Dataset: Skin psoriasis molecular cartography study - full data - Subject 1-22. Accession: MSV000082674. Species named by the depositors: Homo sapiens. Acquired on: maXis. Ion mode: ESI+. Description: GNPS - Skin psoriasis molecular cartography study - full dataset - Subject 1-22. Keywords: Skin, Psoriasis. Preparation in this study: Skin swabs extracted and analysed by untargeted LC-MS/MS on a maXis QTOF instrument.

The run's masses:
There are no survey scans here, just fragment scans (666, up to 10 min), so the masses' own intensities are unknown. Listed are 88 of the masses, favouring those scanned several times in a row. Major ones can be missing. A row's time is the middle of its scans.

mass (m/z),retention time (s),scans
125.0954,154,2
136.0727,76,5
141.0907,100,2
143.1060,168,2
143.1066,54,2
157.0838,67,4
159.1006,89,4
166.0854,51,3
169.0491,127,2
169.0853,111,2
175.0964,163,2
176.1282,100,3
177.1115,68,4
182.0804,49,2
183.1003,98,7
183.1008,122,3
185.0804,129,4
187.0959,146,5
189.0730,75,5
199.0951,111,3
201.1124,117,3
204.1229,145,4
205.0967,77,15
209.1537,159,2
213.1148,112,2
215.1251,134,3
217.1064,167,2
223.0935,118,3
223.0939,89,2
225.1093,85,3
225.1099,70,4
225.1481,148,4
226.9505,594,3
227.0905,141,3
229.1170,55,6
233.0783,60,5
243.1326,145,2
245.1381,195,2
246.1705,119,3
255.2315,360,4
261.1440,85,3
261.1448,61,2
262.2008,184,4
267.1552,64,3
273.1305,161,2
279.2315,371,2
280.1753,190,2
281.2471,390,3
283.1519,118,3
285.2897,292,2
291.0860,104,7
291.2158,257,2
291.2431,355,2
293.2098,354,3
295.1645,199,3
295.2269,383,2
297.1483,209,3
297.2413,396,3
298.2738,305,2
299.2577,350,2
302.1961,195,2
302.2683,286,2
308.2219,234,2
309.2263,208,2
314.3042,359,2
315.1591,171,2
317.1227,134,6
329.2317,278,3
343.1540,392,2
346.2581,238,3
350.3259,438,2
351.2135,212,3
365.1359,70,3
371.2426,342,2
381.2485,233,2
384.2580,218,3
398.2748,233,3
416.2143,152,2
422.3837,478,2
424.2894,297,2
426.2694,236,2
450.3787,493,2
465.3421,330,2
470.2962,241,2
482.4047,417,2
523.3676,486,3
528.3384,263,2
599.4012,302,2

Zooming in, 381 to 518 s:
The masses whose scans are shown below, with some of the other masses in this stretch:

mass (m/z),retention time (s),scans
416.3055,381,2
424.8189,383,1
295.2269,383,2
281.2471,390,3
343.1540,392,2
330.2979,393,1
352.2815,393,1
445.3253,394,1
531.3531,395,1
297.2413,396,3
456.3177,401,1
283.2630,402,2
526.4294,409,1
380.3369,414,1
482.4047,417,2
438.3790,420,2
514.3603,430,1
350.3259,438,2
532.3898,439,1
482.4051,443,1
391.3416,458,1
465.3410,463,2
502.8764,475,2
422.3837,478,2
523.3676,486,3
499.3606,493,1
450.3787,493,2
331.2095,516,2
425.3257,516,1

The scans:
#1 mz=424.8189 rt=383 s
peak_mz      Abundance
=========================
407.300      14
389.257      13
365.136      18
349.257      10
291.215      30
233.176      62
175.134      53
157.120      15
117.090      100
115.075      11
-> No annotation.

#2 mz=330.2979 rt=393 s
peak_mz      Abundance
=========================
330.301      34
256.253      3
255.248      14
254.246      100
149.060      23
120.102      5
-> Fragment formulas: 254.246 C16H32NO+, 120.102 C5H14NO2+. Ion C19H40NO3+, likely [M+H]+ of C19H39NO3; structure open.

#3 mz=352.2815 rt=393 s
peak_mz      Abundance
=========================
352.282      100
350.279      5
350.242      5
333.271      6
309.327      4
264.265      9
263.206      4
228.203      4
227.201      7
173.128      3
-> Appears at about the same time as scan 2, and together they fit one molecule, C19H39NO3, as [M+H]+ there and [M+Na]+ here. That would make the ion C19H39NNaO3+.

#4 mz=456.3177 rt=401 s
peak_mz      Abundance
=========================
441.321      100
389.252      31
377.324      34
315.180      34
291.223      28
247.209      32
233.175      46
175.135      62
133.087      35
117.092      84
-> Small ions: 133.087 C6H13O3+. Often a marker: 133.087 (polyethylene glycol unit); isomers are possible.

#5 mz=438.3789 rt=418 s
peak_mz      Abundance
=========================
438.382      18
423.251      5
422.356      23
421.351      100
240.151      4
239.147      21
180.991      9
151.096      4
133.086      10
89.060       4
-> Ion C23H52NO6+, likely [M+NH4]+ of C23H48O6; structure open.
Chance of each structure for C23H48O6 [M+NH4]+:
  2-[2-[2-[2-(2-tridecoxyethoxy)ethoxy]ethoxy]ethoxy]ethanol, CCCCCCCCCCCCCOCCOCCOCCOCCOCCO: 0.37
  CCCCCCCCCCC(C)COCCOCCOCCOCCOCCO (in silico): 0.03
  something else: 0.60

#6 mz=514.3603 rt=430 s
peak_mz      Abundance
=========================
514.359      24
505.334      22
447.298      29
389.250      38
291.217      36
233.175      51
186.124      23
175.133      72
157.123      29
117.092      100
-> Small ions: 157.123 C9H17O2+, 117.092 C6H13O2+.

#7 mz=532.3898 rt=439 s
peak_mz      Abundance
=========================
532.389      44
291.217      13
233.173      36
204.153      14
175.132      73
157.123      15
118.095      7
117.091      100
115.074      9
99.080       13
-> Small ions: 157.123 C9H17O2+.

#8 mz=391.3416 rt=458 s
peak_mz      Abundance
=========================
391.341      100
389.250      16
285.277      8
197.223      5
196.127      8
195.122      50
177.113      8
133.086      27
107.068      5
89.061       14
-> Fragment formulas: 285.277 C18H37O2+, 195.122 C8H19O5+. Ion C22H47O5+, likely [M+H]+ of C22H46O5; structure open.
Chance of each structure for C22H46O5 [M+H]+:
  2-[2-[2-(2-tetradecoxyethoxy)ethoxy]ethoxy]ethanol, CCCCCCCCCCCCCCOCCOCCOCCOCCO: 0.48
  something else: 0.52

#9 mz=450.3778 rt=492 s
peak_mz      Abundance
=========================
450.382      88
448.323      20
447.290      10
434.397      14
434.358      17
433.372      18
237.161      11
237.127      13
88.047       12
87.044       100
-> Ranked ion formulas (unconfirmed): C24H52NO6+ 0.14. Small ions: 87.044 C4H7O2+.

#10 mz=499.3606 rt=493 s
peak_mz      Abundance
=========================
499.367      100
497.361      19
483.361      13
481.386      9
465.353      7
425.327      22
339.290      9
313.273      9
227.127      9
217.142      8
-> No annotation.

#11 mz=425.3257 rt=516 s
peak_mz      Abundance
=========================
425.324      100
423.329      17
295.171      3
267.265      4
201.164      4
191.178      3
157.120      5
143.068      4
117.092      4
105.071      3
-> Small ions: 117.092 C6H13O2+.

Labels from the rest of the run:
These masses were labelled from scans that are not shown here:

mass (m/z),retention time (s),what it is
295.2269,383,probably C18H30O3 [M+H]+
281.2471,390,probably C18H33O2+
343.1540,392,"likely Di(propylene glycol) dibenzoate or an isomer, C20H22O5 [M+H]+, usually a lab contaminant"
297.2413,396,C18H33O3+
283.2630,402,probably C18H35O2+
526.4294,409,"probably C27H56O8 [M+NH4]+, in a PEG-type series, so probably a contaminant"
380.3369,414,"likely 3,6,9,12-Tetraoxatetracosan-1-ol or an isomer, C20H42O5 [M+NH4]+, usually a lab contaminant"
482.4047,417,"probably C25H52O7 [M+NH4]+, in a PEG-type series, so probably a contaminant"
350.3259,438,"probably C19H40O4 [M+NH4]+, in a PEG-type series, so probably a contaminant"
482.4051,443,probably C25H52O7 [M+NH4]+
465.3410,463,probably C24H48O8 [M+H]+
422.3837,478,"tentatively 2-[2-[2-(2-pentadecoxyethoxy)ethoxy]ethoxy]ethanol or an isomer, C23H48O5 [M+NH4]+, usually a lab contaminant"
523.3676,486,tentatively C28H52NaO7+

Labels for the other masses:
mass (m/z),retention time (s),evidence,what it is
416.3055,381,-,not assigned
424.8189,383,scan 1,not assigned
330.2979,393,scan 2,probably C19H39NO3 [M+H]+
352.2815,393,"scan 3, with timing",probably [M+Na]+ of the molecule that gives 330.2979 (C19H39NO3)
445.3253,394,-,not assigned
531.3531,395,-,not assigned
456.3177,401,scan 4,not assigned
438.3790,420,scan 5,"probably C23H48O6 [M+NH4]+, in a PEG-type series, so probably a contaminant"
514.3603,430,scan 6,not assigned
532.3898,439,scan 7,not assigned
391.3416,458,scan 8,probably C22H46O5 [M+H]+
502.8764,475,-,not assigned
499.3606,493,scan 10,not assigned
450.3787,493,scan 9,not assigned
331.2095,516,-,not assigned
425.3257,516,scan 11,not assigned

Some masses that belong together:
- At 393 s, 2 masses probably come from one molecule, C19H39NO3: 330.2979 [M+H]+ and 352.2815 [M+Na]+.